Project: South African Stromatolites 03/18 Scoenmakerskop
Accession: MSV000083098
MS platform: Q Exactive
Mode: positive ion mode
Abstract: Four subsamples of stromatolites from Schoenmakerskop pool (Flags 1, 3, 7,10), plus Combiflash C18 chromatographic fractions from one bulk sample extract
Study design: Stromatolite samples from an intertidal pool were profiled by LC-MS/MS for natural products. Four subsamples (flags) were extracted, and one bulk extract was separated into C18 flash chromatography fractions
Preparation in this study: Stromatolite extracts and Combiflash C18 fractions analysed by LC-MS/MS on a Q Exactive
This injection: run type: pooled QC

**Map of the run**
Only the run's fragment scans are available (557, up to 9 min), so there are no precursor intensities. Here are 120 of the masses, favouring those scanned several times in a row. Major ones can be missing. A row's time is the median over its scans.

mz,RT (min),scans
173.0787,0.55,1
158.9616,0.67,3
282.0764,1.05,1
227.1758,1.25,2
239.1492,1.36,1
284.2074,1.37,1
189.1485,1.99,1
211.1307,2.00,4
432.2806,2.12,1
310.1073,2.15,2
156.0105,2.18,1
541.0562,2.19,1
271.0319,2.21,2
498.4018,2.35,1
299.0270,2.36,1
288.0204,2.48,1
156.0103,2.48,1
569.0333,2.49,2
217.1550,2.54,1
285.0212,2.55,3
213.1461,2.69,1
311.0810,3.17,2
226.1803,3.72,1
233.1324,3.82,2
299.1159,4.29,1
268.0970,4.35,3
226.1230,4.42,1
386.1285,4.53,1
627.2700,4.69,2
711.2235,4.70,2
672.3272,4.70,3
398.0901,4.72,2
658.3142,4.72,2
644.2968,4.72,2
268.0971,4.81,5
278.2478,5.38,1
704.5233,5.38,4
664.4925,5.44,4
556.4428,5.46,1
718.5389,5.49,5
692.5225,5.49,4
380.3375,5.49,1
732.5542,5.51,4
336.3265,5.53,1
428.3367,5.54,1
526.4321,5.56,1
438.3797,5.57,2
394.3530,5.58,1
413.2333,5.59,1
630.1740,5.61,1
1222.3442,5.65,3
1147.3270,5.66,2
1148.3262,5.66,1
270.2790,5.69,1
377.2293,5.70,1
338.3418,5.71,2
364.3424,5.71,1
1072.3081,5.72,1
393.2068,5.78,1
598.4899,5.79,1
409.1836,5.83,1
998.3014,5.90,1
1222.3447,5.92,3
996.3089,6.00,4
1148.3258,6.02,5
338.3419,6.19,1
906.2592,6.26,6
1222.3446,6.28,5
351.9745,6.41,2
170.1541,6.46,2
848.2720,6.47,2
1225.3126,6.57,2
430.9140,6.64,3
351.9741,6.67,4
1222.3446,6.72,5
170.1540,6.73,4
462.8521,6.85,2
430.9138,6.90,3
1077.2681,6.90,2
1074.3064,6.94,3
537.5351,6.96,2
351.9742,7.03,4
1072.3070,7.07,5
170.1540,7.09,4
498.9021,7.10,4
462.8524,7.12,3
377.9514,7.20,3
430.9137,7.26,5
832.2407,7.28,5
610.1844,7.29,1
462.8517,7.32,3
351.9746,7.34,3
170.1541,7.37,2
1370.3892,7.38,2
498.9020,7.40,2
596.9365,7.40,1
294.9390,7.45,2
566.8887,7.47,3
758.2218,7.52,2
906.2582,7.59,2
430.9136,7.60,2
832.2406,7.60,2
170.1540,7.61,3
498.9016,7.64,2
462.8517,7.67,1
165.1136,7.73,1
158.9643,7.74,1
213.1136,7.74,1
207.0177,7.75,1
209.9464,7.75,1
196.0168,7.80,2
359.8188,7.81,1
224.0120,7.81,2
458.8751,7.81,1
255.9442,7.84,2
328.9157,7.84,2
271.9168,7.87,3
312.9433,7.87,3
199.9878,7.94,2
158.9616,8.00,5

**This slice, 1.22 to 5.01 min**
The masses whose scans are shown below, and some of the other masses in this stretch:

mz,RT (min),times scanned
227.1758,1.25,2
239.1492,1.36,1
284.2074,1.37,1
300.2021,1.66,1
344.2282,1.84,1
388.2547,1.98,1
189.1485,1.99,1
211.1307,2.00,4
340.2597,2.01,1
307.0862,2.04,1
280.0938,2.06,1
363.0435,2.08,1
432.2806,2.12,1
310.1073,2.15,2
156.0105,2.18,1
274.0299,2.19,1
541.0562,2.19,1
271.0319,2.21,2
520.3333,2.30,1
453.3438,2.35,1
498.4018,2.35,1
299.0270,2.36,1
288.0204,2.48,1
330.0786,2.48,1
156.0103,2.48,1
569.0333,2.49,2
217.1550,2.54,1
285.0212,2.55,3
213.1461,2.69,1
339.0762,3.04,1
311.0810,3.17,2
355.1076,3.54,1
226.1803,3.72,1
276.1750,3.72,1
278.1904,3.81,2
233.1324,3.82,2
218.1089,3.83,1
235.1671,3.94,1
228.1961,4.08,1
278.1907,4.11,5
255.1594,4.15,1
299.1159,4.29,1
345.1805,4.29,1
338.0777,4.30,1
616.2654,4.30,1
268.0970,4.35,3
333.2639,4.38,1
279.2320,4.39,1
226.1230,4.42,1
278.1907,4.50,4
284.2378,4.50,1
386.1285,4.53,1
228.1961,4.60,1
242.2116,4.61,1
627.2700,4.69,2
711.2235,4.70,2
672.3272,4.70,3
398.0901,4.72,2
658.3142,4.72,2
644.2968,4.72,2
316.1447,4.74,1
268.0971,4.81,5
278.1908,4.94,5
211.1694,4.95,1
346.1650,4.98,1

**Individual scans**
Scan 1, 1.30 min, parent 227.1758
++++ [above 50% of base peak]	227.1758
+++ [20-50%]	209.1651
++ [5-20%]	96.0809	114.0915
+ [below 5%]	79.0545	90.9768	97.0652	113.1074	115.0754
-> Composition C12H23N2O2+; not identified further.
Annotated peaks: 227.1758 precursor; 209.1651 C12H21N2O+; 115.0754 C6H11O2+; 114.0915 C6H12NO+; 113.1074 C6H13N2+; 96.0809 C6H10N+; 79.0545 C6H7+

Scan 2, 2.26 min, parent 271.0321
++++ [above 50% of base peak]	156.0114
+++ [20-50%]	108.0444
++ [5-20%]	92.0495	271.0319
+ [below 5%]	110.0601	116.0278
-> Level 2: sulfamethizole | C9H10N4O2S2 | [M+H]+ | Cc1nnc(NS(=O)(=O)c2ccc(N)cc2)s1.
Annotated peaks: 271.0319 precursor; 156.0114 C6H6NO2S+ (piece *S(=O)(=O)c1ccc(N)cc1); 116.0278 C3H6N3S+; 110.0601 C6H8NO+; 108.0444 C6H6NO+; 92.0495 C6H6N+ (piece *c1ccc(N)cc1)

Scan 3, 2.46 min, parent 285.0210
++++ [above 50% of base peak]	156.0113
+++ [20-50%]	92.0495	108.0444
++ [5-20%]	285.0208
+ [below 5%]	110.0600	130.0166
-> Sulfachloropyridazine, C10H9ClN4O2S, [M+H]+, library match (level 2). SMILES Nc1ccc(S(=O)(=O)Nc2ccc(Cl)nn2)cc1.
Annotated peaks: 285.0208 precursor; 156.0113 C6H6NO2S+ (piece *S(=O)(=O)c1ccc(N)cc1); 130.0166 C4H5ClN3+ (piece *Nc1ccc(Cl)nn1); 110.0600 C6H8NO+; 108.0444 C6H6NO+; 92.0495 C6H6N+ (piece *c1ccc(N)cc1)

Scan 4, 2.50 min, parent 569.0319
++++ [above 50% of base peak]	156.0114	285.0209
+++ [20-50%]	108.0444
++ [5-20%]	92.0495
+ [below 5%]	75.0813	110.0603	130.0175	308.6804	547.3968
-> Elutes with scan 3, and together they fit one molecule, C10H9ClN4O2S, as [M+H]+ there and [2M+H]+ here. The ion is then C20H19Cl2N8O4S2+.
Annotated peaks: 108.0444 C6H6NO+; 92.0495 C6H6N+

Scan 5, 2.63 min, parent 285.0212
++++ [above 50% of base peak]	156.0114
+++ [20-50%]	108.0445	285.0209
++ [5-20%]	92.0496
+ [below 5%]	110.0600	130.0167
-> C10H9ClN4O2S, seen as [M+H]+. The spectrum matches Sulfachloropyridazine, Nc1ccc(S(=O)(=O)Nc2ccc(Cl)nn2)cc1 (MSI level 2).
Annotated peaks: 285.0209 precursor; 156.0114 C6H6NO2S+ (piece *S(=O)(=O)c1ccc(N)cc1); 130.0167 C4H5ClN3+ (piece *Nc1ccc(Cl)nn1); 110.0600 C6H8NO+; 108.0445 C6H6NO+; 92.0496 C6H6N+ (piece *c1ccc(N)cc1)

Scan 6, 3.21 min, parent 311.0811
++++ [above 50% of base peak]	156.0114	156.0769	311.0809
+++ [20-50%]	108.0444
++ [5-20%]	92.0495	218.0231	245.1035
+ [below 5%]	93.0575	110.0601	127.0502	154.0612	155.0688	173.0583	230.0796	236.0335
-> Neutral formula C12H14N4O4S ([M+H]+); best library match Sulfadimethoxine, SMILES COc1cc(NS(=O)(=O)c2ccc(N)cc2)nc(OC)n1.
Annotated peaks: 311.0809 precursor; 245.1035 C12H13N4O2+; 218.0231 C6H8N3O4S+ (piece *S(=O)(=O)Nc1cc(OC)nc(OC)n1); 156.0769 C6H10N3O2+ (piece *Nc1cc(OC)nc(OC)n1); 156.0114 C6H6NO2S+ (piece *S(=O)(=O)c1ccc(N)cc1); 154.0612 C6H8N3O2+ (piece *Nc1cc(OC)nc(OC)n1); 127.0502 C5H7N2O2+; 110.0601 C6H8NO+; 108.0444 C6H6NO+; 92.0495 C6H6N+ (piece *c1ccc(N)cc1)

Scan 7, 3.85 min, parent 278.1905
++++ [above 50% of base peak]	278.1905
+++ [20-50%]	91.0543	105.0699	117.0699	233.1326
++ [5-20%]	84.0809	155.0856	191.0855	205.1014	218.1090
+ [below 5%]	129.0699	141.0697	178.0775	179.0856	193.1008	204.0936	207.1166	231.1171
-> C20H23N, seen as [M+H]+. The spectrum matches Amitriptyline, CN(C)CCC=C1c2ccccc2CCc2ccccc21 (MSI level 2). Isomers are not excluded.
Annotated peaks: 278.1905 precursor; 233.1326 C18H17+; 218.1090 C17H14+•; 207.1166 C16H15+ (piece *C=C1c2ccccc2CCc2ccccc21); 205.1014 C16H13+ (piece *C=C1c2ccccc2CCc2ccccc21); 193.1008 C15H13+; 191.0855 C15H11+; 179.0856 C14H11+; 155.0856 C12H11+; 141.0697 C11H9+; 129.0699 C10H9+; 117.0699 C9H9+; 105.0699 C8H9+; 91.0543 C7H7+ benzyl/tropylium; 84.0809 C5H10N+

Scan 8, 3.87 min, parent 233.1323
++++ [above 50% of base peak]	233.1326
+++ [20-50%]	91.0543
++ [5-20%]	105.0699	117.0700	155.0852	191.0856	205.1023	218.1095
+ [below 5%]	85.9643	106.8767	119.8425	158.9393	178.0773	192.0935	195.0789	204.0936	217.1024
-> Composition C18H17+; not identified further. Possibly formed in the source.
Annotated peaks: 233.1326 precursor; 218.1095 C17H14+•; 204.0936 C16H12+•; 192.0935 C15H12+•; 191.0856 C15H11+; 178.0773 C14H10+•; 155.0852 C12H11+; 117.0700 C9H9+; 105.0699 C8H9+; 91.0543 C7H7+

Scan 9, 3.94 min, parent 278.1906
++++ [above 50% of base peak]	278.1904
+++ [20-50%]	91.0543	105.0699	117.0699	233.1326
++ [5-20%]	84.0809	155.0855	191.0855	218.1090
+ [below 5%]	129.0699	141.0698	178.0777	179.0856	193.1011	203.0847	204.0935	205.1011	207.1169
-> Level 2: Amitriptyline | C20H23N | [M+H]+ | CN(C)CCC=C1c2ccccc2CCc2ccccc21.
Annotated peaks: 278.1904 precursor; 233.1326 C18H17+; 218.1090 C17H14+•; 207.1169 C16H15+ (piece *C=C1c2ccccc2CCc2ccccc21); 205.1011 C16H13+ (piece *C=C1c2ccccc2CCc2ccccc21); 193.1011 C15H13+; 191.0855 C15H11+; 179.0856 C14H11+; 155.0855 C12H11+; 141.0698 C11H9+; 129.0699 C10H9+; 117.0699 C9H9+; 105.0699 C8H9+; 91.0543 C7H7+ benzyl/tropylium; 84.0809 C5H10N+

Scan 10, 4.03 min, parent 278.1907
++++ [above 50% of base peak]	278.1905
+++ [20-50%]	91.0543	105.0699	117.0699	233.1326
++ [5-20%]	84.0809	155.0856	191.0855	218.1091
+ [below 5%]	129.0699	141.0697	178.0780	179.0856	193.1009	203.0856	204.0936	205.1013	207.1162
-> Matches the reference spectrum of Amitriptyline. Formula C20H23N, ion [M+H]+, structure CN(C)CCC=C1c2ccccc2CCc2ccccc21.
Annotated peaks: 278.1905 precursor; 233.1326 C18H17+; 218.1091 C17H14+•; 207.1162 C16H15+ (piece *C=C1c2ccccc2CCc2ccccc21); 205.1013 C16H13+ (piece *C=C1c2ccccc2CCc2ccccc21); 193.1009 C15H13+; 191.0855 C15H11+; 179.0856 C14H11+; 155.0856 C12H11+; 141.0697 C11H9+; 129.0699 C10H9+; 117.0699 C9H9+; 105.0699 C8H9+; 91.0543 C7H7+ benzyl/tropylium; 84.0809 C5H10N+

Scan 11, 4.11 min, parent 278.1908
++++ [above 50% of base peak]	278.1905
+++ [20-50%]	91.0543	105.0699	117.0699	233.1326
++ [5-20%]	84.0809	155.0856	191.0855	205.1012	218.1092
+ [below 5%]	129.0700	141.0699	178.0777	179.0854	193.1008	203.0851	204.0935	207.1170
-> Amitriptyline, C20H23N, [M+H]+, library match (level 2). SMILES CN(C)CCC=C1c2ccccc2CCc2ccccc21.
Annotated peaks: 278.1905 precursor; 233.1326 C18H17+; 218.1092 C17H14+•; 207.1170 C16H15+ (piece *C=C1c2ccccc2CCc2ccccc21); 205.1012 C16H13+ (piece *C=C1c2ccccc2CCc2ccccc21); 193.1008 C15H13+; 191.0855 C15H11+; 179.0854 C14H11+; 155.0856 C12H11+; 141.0699 C11H9+; 129.0700 C10H9+; 117.0699 C9H9+; 105.0699 C8H9+; 91.0543 C7H7+ benzyl/tropylium; 84.0809 C5H10N+

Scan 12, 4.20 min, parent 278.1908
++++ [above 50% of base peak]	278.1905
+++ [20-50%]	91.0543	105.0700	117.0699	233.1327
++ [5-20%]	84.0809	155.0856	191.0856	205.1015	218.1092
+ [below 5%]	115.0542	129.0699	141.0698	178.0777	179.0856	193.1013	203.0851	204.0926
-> Amitriptyline, C20H23N, [M+H]+, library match (level 2). SMILES c1cccc2c1C(=CCCN(C)C)c1ccccc1CC2 Isomers are not excluded.
Annotated peaks: 278.1905 precursor; 233.1327 C18H17+; 218.1092 C17H14+•; 205.1015 C16H13+ (piece *C=C1c2ccccc2CCc2ccccc21); 193.1013 C15H13+; 191.0856 C15H11+; 179.0856 C14H11+; 155.0856 C12H11+; 141.0698 C11H9+; 129.0699 C10H9+; 117.0699 C9H9+; 115.0542 C9H7+; 105.0700 C8H9+; 91.0543 C7H7+ benzyl/tropylium; 84.0809 C5H10N+

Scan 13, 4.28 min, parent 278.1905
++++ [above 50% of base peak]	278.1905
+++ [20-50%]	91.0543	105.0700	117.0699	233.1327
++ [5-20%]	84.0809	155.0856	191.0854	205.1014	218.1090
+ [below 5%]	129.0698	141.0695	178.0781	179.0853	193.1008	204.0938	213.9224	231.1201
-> C20H23N, seen as [M+H]+. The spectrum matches Amitriptyline, CN(C)CCC=C1c2ccccc2CCc2ccccc21 (MSI level 2).
Annotated peaks: 278.1905 precursor; 233.1327 C18H17+; 218.1090 C17H14+•; 205.1014 C16H13+ (piece *C=C1c2ccccc2CCc2ccccc21); 193.1008 C15H13+; 191.0854 C15H11+; 179.0853 C14H11+; 155.0856 C12H11+; 141.0695 C11H9+; 129.0698 C10H9+; 117.0699 C9H9+; 105.0700 C8H9+; 91.0543 C7H7+ benzyl/tropylium; 84.0809 C5H10N+

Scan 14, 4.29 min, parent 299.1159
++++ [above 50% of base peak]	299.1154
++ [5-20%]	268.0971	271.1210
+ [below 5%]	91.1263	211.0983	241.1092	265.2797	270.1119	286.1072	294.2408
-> Losses from the precursor: CO to 271.1210. Tentative formulas, best first: C13H20N2O4P+ 0.21. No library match.

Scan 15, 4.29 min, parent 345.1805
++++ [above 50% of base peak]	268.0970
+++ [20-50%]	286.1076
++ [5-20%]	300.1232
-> Best ion formula, uncertain: C19H25N2O4+.
Chance of each structure for C19H21NO4 [M+NH4]+: 12% CCCOC(=O)c1cccc(N2C(=O)C3C4CCC(C4)C3C2=O)c1; 8% CC(C)OC(=O)c1cccc(N2C(=O)C3C4CCC(C4)C3C2=O)c1; 4% CC(C)OC(=O)c1cc2cc3c4c(c2oc1=O)CCCN4CCC3; 76% none of these
Annotated peaks: 300.1232 C17H18NO4+; 286.1076 C16H16NO4+; 268.0970 C16H14NO3+

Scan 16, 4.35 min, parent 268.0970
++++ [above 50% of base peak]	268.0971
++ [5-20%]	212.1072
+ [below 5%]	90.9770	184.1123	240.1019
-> Composition C16H14NO3+; not identified further.
Annotated peaks: 268.0971 precursor; 240.1019 C15H14NO2+; 212.1072 C14H14NO+; 184.1123 C13H14N+

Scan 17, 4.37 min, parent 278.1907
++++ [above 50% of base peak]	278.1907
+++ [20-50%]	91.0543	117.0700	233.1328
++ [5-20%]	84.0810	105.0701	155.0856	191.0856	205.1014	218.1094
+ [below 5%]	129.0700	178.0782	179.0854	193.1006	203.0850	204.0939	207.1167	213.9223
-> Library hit: Amitriptyline; C20H23N; [M+H]+; C1Cc2ccccc2C(=CCCN(C)C)c2ccccc21.
Annotated peaks: 278.1907 precursor; 233.1328 C18H17+; 218.1094 C17H14+•; 207.1167 C16H15+ (piece *C=C1c2ccccc2CCc2ccccc21); 205.1014 C16H13+ (piece *C=C1c2ccccc2CCc2ccccc21); 193.1006 C15H13+; 191.0856 C15H11+; 179.0854 C14H11+; 155.0856 C12H11+; 129.0700 C10H9+; 117.0700 C9H9+; 105.0701 C8H9+; 91.0543 C7H7+ benzyl/tropylium; 84.0810 C5H10N+

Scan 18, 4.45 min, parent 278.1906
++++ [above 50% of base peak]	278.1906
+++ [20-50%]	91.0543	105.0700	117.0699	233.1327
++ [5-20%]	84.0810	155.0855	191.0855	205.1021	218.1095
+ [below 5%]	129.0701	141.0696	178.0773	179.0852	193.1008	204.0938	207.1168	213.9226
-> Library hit: Amitriptyline; C20H23N; [M+H]+; CN(C)CCC=C1c2ccccc2CCc2ccccc21. Isomers are not excluded.
Annotated peaks: 278.1906 precursor; 233.1327 C18H17+; 218.1095 C17H14+•; 207.1168 C16H15+ (piece *C=C1c2ccccc2CCc2ccccc21); 205.1021 C16H13+ (piece *C=C1c2ccccc2CCc2ccccc21); 193.1008 C15H13+; 191.0855 C15H11+; 179.0852 C14H11+; 155.0855 C12H11+; 141.0696 C11H9+; 129.0701 C10H9+; 117.0699 C9H9+; 105.0700 C8H9+; 91.0543 C7H7+ benzyl/tropylium; 84.0810 C5H10N+

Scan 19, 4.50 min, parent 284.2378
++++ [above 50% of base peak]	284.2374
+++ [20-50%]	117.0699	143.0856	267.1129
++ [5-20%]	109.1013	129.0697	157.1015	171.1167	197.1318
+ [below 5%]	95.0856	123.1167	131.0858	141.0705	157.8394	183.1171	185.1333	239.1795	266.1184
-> Composition C20H30N+; not identified further.
Annotated peaks: 284.2374 precursor; 239.1795 C18H23+; 197.1318 C15H17+; 185.1333 C14H17+; 183.1171 C14H15+; 171.1167 C13H15+; 157.1015 C12H13+; 143.0856 C11H11+; 141.0705 C11H9+; 131.0858 C10H11+; 129.0697 C10H9+; 123.1167 C9H15+; 117.0699 C9H9+; 109.1013 C8H13+; 95.0856 C7H11+

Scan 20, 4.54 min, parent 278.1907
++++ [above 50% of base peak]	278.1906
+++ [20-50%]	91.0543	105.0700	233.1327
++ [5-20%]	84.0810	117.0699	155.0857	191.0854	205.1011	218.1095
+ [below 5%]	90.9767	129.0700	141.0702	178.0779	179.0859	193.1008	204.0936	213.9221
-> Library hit: Amitriptyline; C20H23N; [M+H]+; CN(C)CCC=C1c2ccccc2CCc2ccccc21.
Annotated peaks: 278.1906 precursor; 233.1327 C18H17+; 218.1095 C17H14+•; 205.1011 C16H13+ (piece *C=C1c2ccccc2CCc2ccccc21); 193.1008 C15H13+; 191.0854 C15H11+; 179.0859 C14H11+; 155.0857 C12H11+; 141.0702 C11H9+; 129.0700 C10H9+; 117.0699 C9H9+; 105.0700 C8H9+; 91.0543 C7H7+ benzyl/tropylium; 84.0810 C5H10N+

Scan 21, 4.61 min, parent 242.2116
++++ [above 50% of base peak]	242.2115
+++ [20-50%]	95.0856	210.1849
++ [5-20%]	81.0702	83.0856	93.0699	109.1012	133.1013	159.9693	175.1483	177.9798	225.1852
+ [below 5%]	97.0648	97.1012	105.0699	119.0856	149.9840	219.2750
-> [M+H]+ of C14H27NO2; a weak lead is methyl (Z)-13-aminotridec-8-enoate, COC(=O)CCCCCCC=CCCCCN or something close to it.
Annotated peaks: 242.2115 precursor; 225.1852 C14H25O2+; 210.1849 C13H24NO+; 175.1483 C13H19+; 133.1013 C10H13+; 119.0856 C9H11+; 109.1012 C8H13+; 105.0699 C8H9+; 97.1012 C7H13+; 97.0648 C6H9O+; 95.0856 C7H11+; 93.0699 C7H9+; 83.0856 C6H11+; 81.0702 C6H9+

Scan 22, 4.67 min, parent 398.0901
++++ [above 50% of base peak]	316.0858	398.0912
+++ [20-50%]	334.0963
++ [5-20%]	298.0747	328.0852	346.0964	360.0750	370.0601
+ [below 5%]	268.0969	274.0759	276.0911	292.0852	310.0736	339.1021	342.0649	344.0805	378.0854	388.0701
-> Tentative formulas, best first: C17H20NO8S+ 0.30; C20H17ClN3O4+ 0.10. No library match.

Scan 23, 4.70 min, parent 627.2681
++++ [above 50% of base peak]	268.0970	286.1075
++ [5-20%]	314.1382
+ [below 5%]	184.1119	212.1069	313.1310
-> Composition C36H39N2O8+; not identified further.
Annotated peaks: 314.1382 C18H20NO4+; 286.1075 C16H16NO4+; 268.0970 C16H14NO3+; 184.1119 C13H14N+

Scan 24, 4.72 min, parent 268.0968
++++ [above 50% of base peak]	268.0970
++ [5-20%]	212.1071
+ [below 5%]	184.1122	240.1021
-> Composition C16H14NO3+; not identified further.
Annotated peaks: 268.0970 precursor; 240.1021 C15H14NO2+; 212.1071 C14H14NO+; 184.1122 C13H14N+

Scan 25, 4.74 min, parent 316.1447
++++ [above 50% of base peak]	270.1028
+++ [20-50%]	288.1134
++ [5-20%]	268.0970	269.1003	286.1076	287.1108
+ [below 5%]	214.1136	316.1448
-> Losses from the precursor: C2H4 to 288.1134, C2H6O to 270.1028. Tentative formulas, best first: C20H18N3O+ 0.63. The first would be C20H17N3O as [M+H]+. Assuming C20H18N3O+: fragments: 288.1134 C18H14N3O+, 270.1028 C18H12N3+. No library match.

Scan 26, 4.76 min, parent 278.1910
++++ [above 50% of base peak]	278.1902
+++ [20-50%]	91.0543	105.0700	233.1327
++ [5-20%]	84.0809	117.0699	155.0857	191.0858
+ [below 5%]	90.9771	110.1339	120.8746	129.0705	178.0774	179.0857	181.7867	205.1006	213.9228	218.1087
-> C20H23N, seen as [M+H]+. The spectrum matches Amitriptyline, CN(C)CCC=C1c2ccccc2CCc2ccccc21 (MSI level 2). No standard was run, so an isomer is possible.
Annotated peaks: 278.1902 precursor; 233.1327 C18H17+; 218.1087 C17H14+•; 205.1006 C16H13+ (piece *C=C1c2ccccc2CCc2ccccc21); 191.0858 C15H11+; 179.0857 C14H11+; 155.0857 C12H11+; 129.0705 C10H9+; 117.0699 C9H9+; 105.0700 C8H9+; 91.0543 C7H7+ benzyl/tropylium; 84.0809 C5H10N+

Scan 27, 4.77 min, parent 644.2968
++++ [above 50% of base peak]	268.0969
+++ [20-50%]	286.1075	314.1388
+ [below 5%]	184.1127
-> Composition C36H42N3O8+; not identified further. This ion alone may not settle the call.
Annotated peaks: 314.1388 C18H20NO4+; 286.1075 C16H16NO4+; 268.0969 C16H14NO3+

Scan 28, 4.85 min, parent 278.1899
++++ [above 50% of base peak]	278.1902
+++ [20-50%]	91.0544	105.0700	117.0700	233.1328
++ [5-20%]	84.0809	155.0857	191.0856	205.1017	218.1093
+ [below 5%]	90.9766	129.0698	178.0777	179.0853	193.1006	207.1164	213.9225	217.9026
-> Neutral formula C20H23N ([M+H]+); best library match Amitriptyline, SMILES CN(C)CCC=C1c2ccccc2CCc2ccccc21. No standard was run, so an isomer is possible.
Annotated peaks: 278.1902 precursor; 233.1328 C18H17+; 218.1093 C17H14+•; 207.1164 C16H15+ (piece *C=C1c2ccccc2CCc2ccccc21); 205.1017 C16H13+ (piece *C=C1c2ccccc2CCc2ccccc21); 193.1006 C15H13+; 191.0856 C15H11+; 179.0853 C14H11+; 155.0857 C12H11+; 129.0698 C10H9+; 117.0700 C9H9+; 105.0700 C8H9+; 91.0544 C7H7+ benzyl/tropylium; 84.0809 C5H10N+

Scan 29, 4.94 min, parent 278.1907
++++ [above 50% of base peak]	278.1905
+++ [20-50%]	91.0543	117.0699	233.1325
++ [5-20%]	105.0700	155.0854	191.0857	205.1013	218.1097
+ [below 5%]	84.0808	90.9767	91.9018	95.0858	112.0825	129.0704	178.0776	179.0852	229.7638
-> Putatively Amitriptyline (C20H23N, [M+H]+): CN(C)CCC=C1c2ccccc2CCc2ccccc21 Isomers are not excluded.
Annotated peaks: 278.1905 precursor; 233.1325 C18H17+; 218.1097 C17H14+•; 205.1013 C16H13+ (piece *C=C1c2ccccc2CCc2ccccc21); 191.0857 C15H11+; 179.0852 C14H11+; 155.0854 C12H11+; 129.0704 C10H9+; 117.0699 C9H9+; 105.0700 C8H9+; 91.0543 C7H7+ benzyl/tropylium; 84.0808 C5H10N+

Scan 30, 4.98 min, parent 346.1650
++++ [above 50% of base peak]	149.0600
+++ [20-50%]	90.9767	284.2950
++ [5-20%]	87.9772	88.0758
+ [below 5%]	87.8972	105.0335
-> Likely formula C19H20O5 ([M+NH4]+, ion C19H24NO5+). This scan alone may not settle the call.
Chance of each structure for C19H20O5 [M+NH4]+: 26% 3-(2-benzoyloxyethoxy)propyl benzoate, O=C(OCCCOCCOC(=O)c1ccccc1)c1ccccc1; 18% 2-(2-benzoyloxypropoxy)ethyl benzoate, CC(COCCOC(=O)c1ccccc1)OC(=O)c1ccccc1; 5% 2-(1-benzoyloxypropan-2-yloxy)ethyl benzoate, CC(COC(=O)c1ccccc1)OCCOC(=O)c1ccccc1; 51% none of these
Annotated peaks: 149.0600 C9H9O2+; 105.0335 C7H5O+

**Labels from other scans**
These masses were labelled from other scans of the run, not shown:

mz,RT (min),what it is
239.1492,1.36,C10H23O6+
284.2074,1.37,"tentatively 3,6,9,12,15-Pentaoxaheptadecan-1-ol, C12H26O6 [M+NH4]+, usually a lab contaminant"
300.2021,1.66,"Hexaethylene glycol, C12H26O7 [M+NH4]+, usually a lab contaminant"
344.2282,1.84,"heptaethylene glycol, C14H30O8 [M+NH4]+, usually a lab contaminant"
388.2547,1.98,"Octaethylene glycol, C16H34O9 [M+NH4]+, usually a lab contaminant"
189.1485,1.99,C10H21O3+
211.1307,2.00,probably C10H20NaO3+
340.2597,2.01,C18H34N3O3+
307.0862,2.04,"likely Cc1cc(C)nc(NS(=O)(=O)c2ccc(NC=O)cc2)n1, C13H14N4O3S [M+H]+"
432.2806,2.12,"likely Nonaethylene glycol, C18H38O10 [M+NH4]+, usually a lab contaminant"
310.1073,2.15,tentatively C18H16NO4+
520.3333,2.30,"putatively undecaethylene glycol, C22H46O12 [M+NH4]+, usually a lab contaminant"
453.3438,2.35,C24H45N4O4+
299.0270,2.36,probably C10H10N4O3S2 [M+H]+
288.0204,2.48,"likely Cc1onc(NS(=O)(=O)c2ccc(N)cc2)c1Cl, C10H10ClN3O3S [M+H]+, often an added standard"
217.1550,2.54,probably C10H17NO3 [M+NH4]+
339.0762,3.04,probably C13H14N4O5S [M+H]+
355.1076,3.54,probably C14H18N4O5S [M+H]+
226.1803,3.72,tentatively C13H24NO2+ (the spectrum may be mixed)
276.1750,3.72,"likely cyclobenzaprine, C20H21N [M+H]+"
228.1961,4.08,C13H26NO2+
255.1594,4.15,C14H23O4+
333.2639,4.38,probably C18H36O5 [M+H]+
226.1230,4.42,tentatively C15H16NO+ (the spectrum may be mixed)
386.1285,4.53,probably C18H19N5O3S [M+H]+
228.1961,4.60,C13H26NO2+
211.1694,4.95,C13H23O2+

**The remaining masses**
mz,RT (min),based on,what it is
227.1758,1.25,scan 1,C12H23N2O2+
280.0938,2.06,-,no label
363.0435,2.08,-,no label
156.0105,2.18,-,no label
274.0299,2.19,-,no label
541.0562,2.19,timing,"probably [2M+H]+ of the molecule that gives 271.0319 (putatively sulfamethizole), often an added standard"
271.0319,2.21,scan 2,"putatively sulfamethizole, C9H10N4O2S2 [M+H]+, often an added standard"
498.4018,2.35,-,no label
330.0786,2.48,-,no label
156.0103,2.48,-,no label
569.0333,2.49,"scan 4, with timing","probably [2M+H]+ of the molecule that gives 285.0212 (putatively Sulfachloropyridazine), often an added standard"
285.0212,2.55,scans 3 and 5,"putatively Sulfachloropyridazine, C10H9ClN4O2S [M+H]+, often an added standard"
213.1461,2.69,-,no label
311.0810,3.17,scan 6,"putatively Sulfadimethoxine, C12H14N4O4S [M+H]+, often an added standard"
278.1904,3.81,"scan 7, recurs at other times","putatively Amitriptyline, C20H23N [M+H]+ (perhaps background, or a peak's tail)"
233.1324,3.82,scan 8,C18H17+
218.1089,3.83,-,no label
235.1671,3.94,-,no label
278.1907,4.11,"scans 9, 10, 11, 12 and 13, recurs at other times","putatively Amitriptyline, C20H23N [M+H]+ (perhaps background, or a peak's tail)"
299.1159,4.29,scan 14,no label
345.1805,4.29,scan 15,tentatively C19H25N2O4+
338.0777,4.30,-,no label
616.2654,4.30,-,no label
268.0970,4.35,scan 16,C16H14NO3+
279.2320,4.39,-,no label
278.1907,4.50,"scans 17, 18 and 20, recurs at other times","putatively Amitriptyline, C20H23N [M+H]+ (perhaps background, or a peak's tail)"
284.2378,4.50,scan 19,C20H30N+
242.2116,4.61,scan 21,"tentatively methyl (Z)-13-aminotridec-8-enoate or an isomer, C14H27NO2 [M+H]+"
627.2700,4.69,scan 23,C36H39N2O8+
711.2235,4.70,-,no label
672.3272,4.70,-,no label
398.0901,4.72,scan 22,no label
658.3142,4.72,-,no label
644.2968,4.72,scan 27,probably C36H42N3O8+
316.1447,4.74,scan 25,no label
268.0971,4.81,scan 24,C16H14NO3+
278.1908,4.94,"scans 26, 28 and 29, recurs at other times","putatively Amitriptyline, C20H23N [M+H]+ (perhaps background, or a peak's tail)"
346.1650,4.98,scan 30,probably C19H20O5 [M+NH4]+

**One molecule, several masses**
- At 2.21 min, 2 masses probably come from one molecule, putatively sulfamethizole (C9H10N4O2S2), often an added standard: 271.0319 [M+H]+ and 541.0562 [2M+H]+.
- At 2.55 min, 2 masses probably come from one molecule, putatively Sulfachloropyridazine (C10H9ClN4O2S), often an added standard: 285.0212 [M+H]+ and 569.0333 [2M+H]+.